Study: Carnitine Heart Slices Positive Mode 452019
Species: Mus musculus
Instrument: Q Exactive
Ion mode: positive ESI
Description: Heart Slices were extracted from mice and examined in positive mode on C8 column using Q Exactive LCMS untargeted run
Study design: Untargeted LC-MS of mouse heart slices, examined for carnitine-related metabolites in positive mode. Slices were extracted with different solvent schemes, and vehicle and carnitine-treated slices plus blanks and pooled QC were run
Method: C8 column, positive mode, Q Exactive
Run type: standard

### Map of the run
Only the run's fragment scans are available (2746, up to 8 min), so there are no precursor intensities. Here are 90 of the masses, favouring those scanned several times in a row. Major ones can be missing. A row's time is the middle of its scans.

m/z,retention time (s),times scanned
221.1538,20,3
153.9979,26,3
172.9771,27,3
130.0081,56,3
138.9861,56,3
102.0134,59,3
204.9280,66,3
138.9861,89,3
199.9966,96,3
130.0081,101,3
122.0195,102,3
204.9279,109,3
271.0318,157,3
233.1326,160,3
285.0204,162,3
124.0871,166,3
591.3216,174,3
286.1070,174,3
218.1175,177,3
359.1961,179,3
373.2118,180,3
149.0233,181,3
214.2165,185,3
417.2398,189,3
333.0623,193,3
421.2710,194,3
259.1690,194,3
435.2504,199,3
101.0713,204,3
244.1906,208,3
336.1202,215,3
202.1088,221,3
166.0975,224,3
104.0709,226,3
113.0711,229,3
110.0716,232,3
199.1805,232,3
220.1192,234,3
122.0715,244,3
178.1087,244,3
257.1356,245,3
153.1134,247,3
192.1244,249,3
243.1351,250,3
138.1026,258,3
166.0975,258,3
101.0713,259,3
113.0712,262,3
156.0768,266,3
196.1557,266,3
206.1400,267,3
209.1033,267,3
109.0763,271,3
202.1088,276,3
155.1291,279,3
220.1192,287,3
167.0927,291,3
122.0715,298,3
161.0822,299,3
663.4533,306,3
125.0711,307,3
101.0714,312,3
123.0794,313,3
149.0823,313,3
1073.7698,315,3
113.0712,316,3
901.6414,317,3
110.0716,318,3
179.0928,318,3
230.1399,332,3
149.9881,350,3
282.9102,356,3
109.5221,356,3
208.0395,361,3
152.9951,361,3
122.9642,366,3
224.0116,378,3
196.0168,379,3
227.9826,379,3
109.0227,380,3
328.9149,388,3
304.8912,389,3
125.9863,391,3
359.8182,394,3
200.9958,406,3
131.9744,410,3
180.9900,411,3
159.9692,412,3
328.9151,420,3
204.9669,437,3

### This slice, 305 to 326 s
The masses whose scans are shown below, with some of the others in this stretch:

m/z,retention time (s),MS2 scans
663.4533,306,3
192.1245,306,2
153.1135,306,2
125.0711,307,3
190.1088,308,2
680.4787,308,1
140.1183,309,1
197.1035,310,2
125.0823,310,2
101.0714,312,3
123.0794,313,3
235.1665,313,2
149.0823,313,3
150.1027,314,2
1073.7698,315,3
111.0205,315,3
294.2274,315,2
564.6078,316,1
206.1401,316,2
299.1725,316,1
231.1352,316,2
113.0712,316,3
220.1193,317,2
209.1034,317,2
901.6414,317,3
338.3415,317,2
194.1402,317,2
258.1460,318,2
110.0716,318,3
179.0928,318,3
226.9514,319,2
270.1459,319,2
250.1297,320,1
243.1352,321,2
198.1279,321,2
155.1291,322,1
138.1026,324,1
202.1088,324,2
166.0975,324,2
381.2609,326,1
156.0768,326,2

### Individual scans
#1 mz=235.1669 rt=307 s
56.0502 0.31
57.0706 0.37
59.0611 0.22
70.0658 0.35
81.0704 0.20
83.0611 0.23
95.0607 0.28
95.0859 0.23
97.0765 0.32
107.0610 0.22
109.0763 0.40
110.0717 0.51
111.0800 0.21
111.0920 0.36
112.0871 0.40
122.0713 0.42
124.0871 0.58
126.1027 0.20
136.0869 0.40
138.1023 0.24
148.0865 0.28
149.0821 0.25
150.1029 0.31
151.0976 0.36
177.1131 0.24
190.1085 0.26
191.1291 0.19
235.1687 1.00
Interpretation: Neutral losses: C2H7N to 190.1085. Fragments with one fitting formula: 151.0976 C7H11N4+, 150.1029 C8H12N3+, 149.0821 C7H9N4+, 148.0865 C8H10N3+, 138.1023 C7H12N3+, 136.0869 C7H10N3+, 126.1027 C6H12N3+, 124.0871 C6H10N3+, 122.0713 C6H8N3+, 112.0871 C5H10N3+, 111.0800 C7H11O+, 110.0717 C5H8N3+, 95.0859 C7H11+, 81.0704 C6H9+. No formula scored well. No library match.

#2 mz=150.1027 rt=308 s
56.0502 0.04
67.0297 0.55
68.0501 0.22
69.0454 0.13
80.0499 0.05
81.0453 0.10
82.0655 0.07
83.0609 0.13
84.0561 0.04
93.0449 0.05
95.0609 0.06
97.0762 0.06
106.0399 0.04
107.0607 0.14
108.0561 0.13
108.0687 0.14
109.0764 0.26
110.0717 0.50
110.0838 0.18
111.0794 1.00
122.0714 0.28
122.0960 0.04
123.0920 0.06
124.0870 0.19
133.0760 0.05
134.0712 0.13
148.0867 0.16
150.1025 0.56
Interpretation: Ion C8H12N3+, likely [M+H]+ of C8H11N3; structure open.
Fragment ions: 150.1025: C8H12N3+ (precursor); 134.0712: C7H8N3+ (CH4 lost); 133.0760: C8H9N2+ (NH3 lost); 124.0870: C6H10N3+ (C2H2 lost); 123.0920: C7H11N2+ (HCN lost); 122.0714: C6H8N3+ (C2H4 lost); 110.0717: C5H8N3+ (C3H4 lost); 109.0764: C6H9N2+ (C2H3N lost); 108.0687: C6H8N2+•; 108.0561: C5H6N3+ (C3H6 lost); 107.0607: C6H7N2+ (C2H5N lost); 106.0399: C5H4N3+ (C3H8 lost); 97.0762: C5H9N2+ (C3H3N lost); 95.0609: C5H7N2+ (C3H5N lost); 93.0449: C5H5N2+ (C3H7N lost); 84.0561: C3H6N3+ (C5H6 lost); 83.0609: C4H7N2+ (C4H5N lost); 82.0655: C5H8N+ (C3H4N2 lost); 81.0453: C4H5N2+ (C4H7N lost); 80.0499: C5H6N+ (C3H6N2 lost); 69.0454: C3H5N2+ (C5H7N lost); 68.0501: C4H6N+ (C4H6N2 lost); 67.0297: C3H3N2+ (C5H9N lost)

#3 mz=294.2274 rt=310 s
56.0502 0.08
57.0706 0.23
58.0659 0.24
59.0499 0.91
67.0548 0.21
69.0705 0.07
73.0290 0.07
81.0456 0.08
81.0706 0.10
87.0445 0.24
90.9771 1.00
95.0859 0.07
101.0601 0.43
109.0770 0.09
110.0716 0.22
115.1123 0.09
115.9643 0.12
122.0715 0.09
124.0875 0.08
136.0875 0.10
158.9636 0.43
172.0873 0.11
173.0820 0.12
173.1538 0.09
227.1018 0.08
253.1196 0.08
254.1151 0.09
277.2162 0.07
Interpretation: Ion formula probably C14H32NO5+. This ion alone may not settle the call.
Fragment ions: 173.1538: C10H21O2+ (C4H11NO3 lost); 136.0875: C9H12O+•; 115.1123: C7H15O+ (C7H17NO4 lost); 101.0601: C5H9O2+; 95.0859: C7H11+; 87.0445: C4H7O2+; 81.0706: C6H9+; 73.0290: C3H5O2+; 69.0705: C5H9+; 67.0548: C5H7+; 59.0499: C3H7O+; 57.0706: C4H9+

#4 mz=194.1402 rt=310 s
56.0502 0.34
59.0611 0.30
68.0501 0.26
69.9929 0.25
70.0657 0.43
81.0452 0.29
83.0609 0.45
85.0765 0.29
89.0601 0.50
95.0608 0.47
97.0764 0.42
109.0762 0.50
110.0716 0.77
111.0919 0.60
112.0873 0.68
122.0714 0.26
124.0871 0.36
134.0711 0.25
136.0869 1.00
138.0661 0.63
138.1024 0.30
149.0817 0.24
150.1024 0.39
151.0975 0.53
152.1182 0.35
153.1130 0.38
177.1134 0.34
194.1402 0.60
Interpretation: Ion formula probably C9H16N5+.
Fragment ions: 194.1402: C9H16N5+ (precursor); 153.1130: C7H13N4+ (C2H3N lost); 152.1182: C8H14N3+ (CH2N2 lost); 151.0975: C7H11N4+ (C2H5N lost); 150.1024: C8H12N3+ (CH4N2 lost); 149.0817: C7H9N4+ (C2H7N lost); 138.1024: C7H12N3+ (C2H4N2 lost); 136.0869: C7H10N3+ (C2H6N2 lost); 134.0711: C7H8N3+ (C2H8N2 lost); 124.0871: C6H10N3+ (C3H6N2 lost); 122.0714: C6H8N3+ (C3H8N2 lost); 112.0873: C5H10N3+ (C4H6N2 lost); 111.0919: C6H11N2+ (C3H5N3 lost); 110.0716: C5H8N3+ (C4H8N2 lost); 109.0762: C6H9N2+ (C3H7N3 lost); 97.0764: C5H9N2+ (C4H7N3 lost); 95.0608: C5H7N2+ (C4H9N3 lost); 85.0765: C4H9N2+ (C5H7N3 lost); 83.0609: C4H7N2+ (C5H9N3 lost); 81.0452: C4H5N2+ (C5H11N3 lost); 70.0657: C4H8N+ (C5H8N4 lost); 68.0501: C4H6N+ (C5H10N4 lost); 59.0611: C2H7N2+ (C7H9N3 lost); 56.0502: C3H6N+ (C6H10N4 lost)

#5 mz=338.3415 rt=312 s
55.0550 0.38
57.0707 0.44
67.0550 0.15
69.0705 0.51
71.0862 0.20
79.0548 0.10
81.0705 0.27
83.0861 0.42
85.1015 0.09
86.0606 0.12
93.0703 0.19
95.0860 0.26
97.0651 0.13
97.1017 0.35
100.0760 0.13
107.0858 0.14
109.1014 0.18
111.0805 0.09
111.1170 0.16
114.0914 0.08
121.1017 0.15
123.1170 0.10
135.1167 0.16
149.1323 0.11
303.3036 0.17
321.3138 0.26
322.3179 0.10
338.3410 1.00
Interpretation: Tentatively the lipid FA 22:1 amide (C22H43NO, [M+H]+).
Fragment ions: 338.3410: C22H44NO+ (precursor); 303.3036: C22H39+ (H2O + NH3 lost); 149.1323: C11H17+; 135.1167: C10H15+; 123.1170: C9H15+; 121.1017: C9H13+; 114.0914: C6H12NO+; 111.1170: C8H15+; 111.0805: C7H11O+; 109.1014: C8H13+; 107.0858: C8H11+; 100.0760: C5H10NO+; 97.1017: C7H13+; 97.0651: C6H9O+; 95.0860: C7H11+; 93.0703: C7H9+; 86.0606: C4H8NO+; 85.1015: C6H13+; 83.0861: C6H11+; 81.0705: C6H9+; 79.0548: C6H7+; 71.0862: C5H11+; 69.0705: C5H9+; 67.0550: C5H7+; 57.0707: C4H9+; 55.0550: C4H7+

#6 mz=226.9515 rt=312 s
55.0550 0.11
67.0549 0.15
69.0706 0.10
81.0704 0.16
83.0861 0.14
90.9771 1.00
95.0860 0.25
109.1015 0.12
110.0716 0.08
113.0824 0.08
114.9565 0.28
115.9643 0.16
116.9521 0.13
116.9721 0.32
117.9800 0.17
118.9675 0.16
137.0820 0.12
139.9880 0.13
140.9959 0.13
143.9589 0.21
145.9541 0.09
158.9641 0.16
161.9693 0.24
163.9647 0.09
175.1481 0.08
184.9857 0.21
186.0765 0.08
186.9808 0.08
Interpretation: Likely salt cluster ion. A better scan would help confirm this.

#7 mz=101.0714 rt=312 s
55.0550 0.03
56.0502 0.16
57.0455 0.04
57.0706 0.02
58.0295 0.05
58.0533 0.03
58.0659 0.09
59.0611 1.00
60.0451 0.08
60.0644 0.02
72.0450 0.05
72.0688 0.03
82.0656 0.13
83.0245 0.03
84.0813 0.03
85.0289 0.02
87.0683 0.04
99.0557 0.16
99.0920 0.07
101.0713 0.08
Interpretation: Ion C4H9N2O+, likely [M+H]+ of C4H8N2O; structure open.
Fragment ions: 101.0713: C4H9N2O+ (precursor); 72.0450: C3H6NO+ (CH3N lost); 60.0451: C2H6NO+ (C2H3N lost); 59.0611: C2H7N2+ (C2H2O lost); 58.0659: C3H8N+ (HNCO lost); 58.0295: C2H4NO+ (C2H5N lost); 57.0455: C2H5N2+ (C2H4O lost); 56.0502: C3H6N+ (CH3NO lost)

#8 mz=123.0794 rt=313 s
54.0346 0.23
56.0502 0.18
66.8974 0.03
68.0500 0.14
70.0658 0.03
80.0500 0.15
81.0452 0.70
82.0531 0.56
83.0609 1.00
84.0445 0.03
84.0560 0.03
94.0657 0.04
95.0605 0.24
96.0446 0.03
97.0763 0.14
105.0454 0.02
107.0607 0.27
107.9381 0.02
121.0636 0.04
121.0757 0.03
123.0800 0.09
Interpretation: Fragments with one fitting formula: 107.0607 C6H7N2+, 95.0605 C5H7N2+, 83.0609 C4H7N2+, 81.0452 C4H5N2+, 80.0500 C5H6N+, 68.0500 C4H6N+. No formula scored well. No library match.

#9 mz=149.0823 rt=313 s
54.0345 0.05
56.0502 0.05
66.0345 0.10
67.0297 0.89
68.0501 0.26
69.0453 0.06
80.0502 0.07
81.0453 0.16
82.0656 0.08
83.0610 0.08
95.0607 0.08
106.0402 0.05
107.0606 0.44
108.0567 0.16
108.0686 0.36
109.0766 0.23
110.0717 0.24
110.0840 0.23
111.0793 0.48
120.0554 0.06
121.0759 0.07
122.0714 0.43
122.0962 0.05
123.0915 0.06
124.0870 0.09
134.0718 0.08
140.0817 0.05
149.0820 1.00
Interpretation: Ion C7H9N4+, likely [M+H]+ of C7H8N4; structure open.
Fragment ions: 149.0820: C7H9N4+ (precursor); 122.0714: C6H8N3+ (HCN lost); 120.0554: C6H6N3+ (CH3N lost); 110.0717: C5H8N3+ (C2HN lost); 109.0766: C6H9N2+ (CN2 lost); 108.0686: C6H8N2+•; 107.0606: C6H7N2+ (CH2N2 lost); 106.0402: C5H4N3+ (C2H5N lost); 95.0607: C5H7N2+ (C2H2N2 lost); 83.0610: C4H7N2+ (C3H2N2 lost); 82.0656: C5H8N+ (C2HN3 lost); 81.0453: C4H5N2+ (C3H4N2 lost); 80.0502: C5H6N+ (C2H3N3 lost); 69.0453: C3H5N2+ (C4H4N2 lost); 68.0501: C4H6N+ (C3H3N3 lost); 67.0297: C3H3N2+ (C4H6N2 lost); 66.0345: C4H4N+ (C3H5N3 lost); 56.0502: C3H6N+ (C4H3N3 lost); 54.0345: C3H4N+ (C4H5N3 lost)

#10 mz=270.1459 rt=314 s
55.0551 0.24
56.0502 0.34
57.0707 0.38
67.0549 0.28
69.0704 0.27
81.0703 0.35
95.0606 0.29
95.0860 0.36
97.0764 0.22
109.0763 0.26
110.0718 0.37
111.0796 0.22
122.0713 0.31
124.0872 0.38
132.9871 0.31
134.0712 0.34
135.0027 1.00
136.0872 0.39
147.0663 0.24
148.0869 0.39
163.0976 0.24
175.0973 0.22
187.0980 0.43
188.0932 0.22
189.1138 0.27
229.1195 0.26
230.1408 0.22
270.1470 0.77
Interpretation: Neutral losses: C6H10O4 to 124.0872. Fragments with one fitting formula: 163.0976 C8H11N4+, 148.0869 C8H10N3+, 147.0663 C7H7N4+, 136.0872 C7H10N3+, 134.0712 C7H8N3+, 124.0872 C6H10N3+, 122.0713 C6H8N3+, 109.0763 C6H9N2+, 97.0764 C5H9N2+, 95.0860 C7H11+, 95.0606 C5H7N2+, 81.0703 C6H9+, 69.0704 C5H9+. No formula scored well. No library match.

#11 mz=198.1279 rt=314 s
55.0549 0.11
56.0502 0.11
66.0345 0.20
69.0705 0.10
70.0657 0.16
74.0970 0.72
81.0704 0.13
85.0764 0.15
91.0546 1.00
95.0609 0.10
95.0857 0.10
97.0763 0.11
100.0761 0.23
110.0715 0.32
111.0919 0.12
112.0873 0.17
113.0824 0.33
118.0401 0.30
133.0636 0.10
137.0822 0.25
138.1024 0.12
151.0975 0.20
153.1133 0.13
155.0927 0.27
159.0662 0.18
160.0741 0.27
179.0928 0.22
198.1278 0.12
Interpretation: Ion formula probably C14H16N+. Much of the strong signal is not assigned to this ion.

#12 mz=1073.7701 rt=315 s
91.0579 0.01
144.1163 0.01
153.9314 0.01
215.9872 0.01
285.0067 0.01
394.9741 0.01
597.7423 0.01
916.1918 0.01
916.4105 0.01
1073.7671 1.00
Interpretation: Likely siloxane background ion. A better scan would help confirm this.

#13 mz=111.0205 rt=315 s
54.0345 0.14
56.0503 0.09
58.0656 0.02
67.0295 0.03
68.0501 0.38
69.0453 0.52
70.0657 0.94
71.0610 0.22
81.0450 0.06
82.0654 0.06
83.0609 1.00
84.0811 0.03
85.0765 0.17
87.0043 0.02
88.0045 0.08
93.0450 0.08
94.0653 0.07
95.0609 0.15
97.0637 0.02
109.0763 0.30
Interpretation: No formula scored well. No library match.

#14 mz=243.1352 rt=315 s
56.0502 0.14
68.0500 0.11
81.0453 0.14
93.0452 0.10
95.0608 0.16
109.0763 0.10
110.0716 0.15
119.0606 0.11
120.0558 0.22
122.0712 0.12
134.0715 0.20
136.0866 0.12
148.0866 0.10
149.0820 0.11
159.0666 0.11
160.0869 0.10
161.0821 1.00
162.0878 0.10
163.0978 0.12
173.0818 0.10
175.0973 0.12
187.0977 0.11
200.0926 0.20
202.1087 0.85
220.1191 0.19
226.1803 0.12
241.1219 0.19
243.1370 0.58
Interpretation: Fragments with one fitting formula: 163.0978 C8H11N4+, 161.0821 C8H9N4+, 160.0869 C9H10N3+, 159.0666 C8H7N4+, 149.0820 C7H9N4+, 148.0866 C8H10N3+, 136.0866 C7H10N3+, 134.0715 C7H8N3+, 122.0712 C6H8N3+, 120.0558 C6H6N3+, 110.0716 C5H8N3+, 109.0763 C6H9N2+, 95.0608 C5H7N2+, 93.0452 C5H5N2+, 81.0453 C4H5N2+, 68.0500 C4H6N+. Candidate ion formulas, none certain: C12H15N6+ 0.44. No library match.

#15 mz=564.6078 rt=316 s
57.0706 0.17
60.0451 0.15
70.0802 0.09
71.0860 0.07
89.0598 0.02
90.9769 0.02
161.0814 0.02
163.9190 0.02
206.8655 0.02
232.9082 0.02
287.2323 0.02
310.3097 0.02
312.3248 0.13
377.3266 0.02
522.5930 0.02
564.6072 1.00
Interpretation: Tentatively N,N-dioctadecylacetamide, CCCCCCCCCCCCCCCCCCN(CCCCCCCCCCCCCCCCCC)C(C)=O or a related isomer (C38H77NO, [M+H]+).
Fragment ions: 564.6072: C38H78NO+ (precursor); 310.3097: C20H40NO+; 71.0860: C5H11+; 60.0451: C2H6NO+; 57.0706: C4H9+

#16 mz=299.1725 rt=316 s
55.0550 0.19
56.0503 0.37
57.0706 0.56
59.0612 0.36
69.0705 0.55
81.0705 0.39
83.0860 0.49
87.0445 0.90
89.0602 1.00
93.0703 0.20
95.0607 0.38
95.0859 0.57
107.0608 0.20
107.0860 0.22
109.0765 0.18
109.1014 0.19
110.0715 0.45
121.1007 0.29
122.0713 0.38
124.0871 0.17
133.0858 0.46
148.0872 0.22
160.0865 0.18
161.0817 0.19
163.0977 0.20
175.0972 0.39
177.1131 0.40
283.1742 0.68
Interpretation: Fragments with one fitting formula: 163.0977 C8H11N4+, 148.0872 C8H10N3+, 133.0858 C6H13O3+, 124.0871 C6H10N3+, 122.0713 C6H8N3+, 121.1007 C9H13+, 110.0715 C5H8N3+, 109.1014 C8H13+, 109.0765 C6H9N2+, 107.0860 C8H11+, 107.0608 C6H7N2+, 95.0859 C7H11+, 95.0607 C5H7N2+, 93.0703 C7H9+, 89.0602 C4H9O2+, 87.0445 C4H7O2+, 83.0860 C6H11+. No formula scored well. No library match.

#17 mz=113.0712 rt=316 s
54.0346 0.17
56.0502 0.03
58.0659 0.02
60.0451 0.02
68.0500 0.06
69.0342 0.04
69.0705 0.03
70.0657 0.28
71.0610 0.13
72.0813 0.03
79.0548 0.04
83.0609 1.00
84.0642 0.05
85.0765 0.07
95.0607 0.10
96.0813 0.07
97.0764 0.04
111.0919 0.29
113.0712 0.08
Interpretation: Ion C5H9N2O+, likely [M+H]+ of C5H8N2O; structure open.
Fragment ions: 113.0712: C5H9N2O+ (precursor); 95.0607: C5H7N2+ (H2O lost); 85.0765: C4H9N2+ (CO lost); 83.0609: C4H7N2+ (CH2O lost); 71.0610: C3H7N2+ (C2H2O lost); 70.0657: C4H8N+ (HNCO lost); 69.0342: C4H5O+ (CH4N2 lost); 68.0500: C4H6N+ (CH3NO lost); 54.0346: C3H4N+ (C2H5NO lost)
Ranked candidates for C5H8N2O [M+H]+: 0.05 2H-pyrimidin-1-ylmethanol, OCN1C=CC=NC1; 0.05 3-(2-oxoethylamino)propanenitrile, N#CCCNCC=O; 0.90 not listed

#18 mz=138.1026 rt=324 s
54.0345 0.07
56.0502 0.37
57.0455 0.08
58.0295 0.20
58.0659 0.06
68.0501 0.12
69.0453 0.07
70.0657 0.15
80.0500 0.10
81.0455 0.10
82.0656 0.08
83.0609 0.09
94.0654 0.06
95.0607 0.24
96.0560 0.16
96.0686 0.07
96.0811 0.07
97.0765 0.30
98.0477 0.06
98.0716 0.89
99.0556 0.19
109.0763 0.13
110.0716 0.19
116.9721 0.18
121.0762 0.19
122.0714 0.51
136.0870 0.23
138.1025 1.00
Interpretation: The ion is C7H12N3+.
Fragment ions: 138.1025: C7H12N3+ (precursor); 122.0714: C6H8N3+ (CH4 lost); 121.0762: C7H9N2+ (NH3 lost); 110.0716: C5H8N3+ (C2H4 lost); 109.0763: C6H9N2+ (CH3N lost); 98.0716: C4H8N3+ (C3H4 lost); 97.0765: C5H9N2+ (C2H3N lost); 96.0811: C6H10N+ (CH2N2 lost); 96.0560: C4H6N3+ (C3H6 lost); 95.0607: C5H7N2+ (C2H5N lost); 94.0654: C6H8N+ (CH4N2 lost); 83.0609: C4H7N2+ (C3H5N lost); 82.0656: C5H8N+ (C2H4N2 lost); 81.0455: C4H5N2+ (C3H7N lost); 80.0500: C5H6N+ (C2H6N2 lost); 70.0657: C4H8N+ (C3H4N2 lost); 69.0453: C3H5N2+ (C4H7N lost); 68.0501: C4H6N+ (C3H6N2 lost); 58.0659: C3H8N+ (C4H4N2 lost); 57.0455: C2H5N2+ (C5H7N lost); 56.0502: C3H6N+ (C4H6N2 lost); 54.0345: C3H4N+ (C4H8N2 lost)

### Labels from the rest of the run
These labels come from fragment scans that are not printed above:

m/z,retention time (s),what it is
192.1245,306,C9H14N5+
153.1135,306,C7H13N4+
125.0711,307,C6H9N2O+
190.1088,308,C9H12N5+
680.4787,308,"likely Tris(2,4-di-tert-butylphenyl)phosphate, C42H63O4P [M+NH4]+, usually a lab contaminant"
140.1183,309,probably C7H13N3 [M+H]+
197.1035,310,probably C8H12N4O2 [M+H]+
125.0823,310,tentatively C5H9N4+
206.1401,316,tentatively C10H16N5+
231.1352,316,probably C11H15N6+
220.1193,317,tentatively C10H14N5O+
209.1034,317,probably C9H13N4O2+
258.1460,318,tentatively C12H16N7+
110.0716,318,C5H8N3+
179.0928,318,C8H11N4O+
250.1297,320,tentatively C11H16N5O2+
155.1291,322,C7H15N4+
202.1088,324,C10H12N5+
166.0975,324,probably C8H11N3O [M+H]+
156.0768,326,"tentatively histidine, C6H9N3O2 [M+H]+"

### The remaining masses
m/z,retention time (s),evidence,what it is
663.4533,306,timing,"probably [M+H]+ of the molecule that gives 680.4787 (likely Tris(2,4-di-tert-butylphenyl)phosphate), usually a lab contaminant"
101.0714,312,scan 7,probably C4H8N2O [M+H]+
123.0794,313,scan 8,unknown
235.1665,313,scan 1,unknown
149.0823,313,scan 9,probably C7H8N4 [M+H]+
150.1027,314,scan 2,probably C8H11N3 [M+H]+
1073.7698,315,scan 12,probably a siloxane background ion
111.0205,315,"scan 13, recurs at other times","unknown (perhaps background, or a peak's tail)"
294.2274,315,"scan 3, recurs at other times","tentatively C14H32NO5+ (perhaps background, or a peak's tail)"
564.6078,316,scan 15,"tentatively N,N-dioctadecylacetamide or an isomer, C38H77NO [M+H]+"
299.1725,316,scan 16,unknown
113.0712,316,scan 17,probably C5H8N2O [M+H]+
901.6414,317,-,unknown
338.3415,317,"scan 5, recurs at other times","tentatively FA 22:1 amide, C22H43NO [M+H]+, usually a lab contaminant (perhaps background, or a peak's tail)"
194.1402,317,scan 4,tentatively C9H16N5+
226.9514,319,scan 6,probably a salt cluster ion
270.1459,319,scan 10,unknown
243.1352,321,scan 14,unknown
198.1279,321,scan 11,tentatively C14H16N+ (the spectrum may be mixed)
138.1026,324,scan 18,C7H12N3+
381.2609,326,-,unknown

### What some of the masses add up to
- At 308 s, 2 masses probably come from one molecule, likely Tris(2,4-di-tert-butylphenyl)phosphate (C42H63O4P), usually a lab contaminant: 680.4787 [M+NH4]+ and 663.4533 [M+H]+.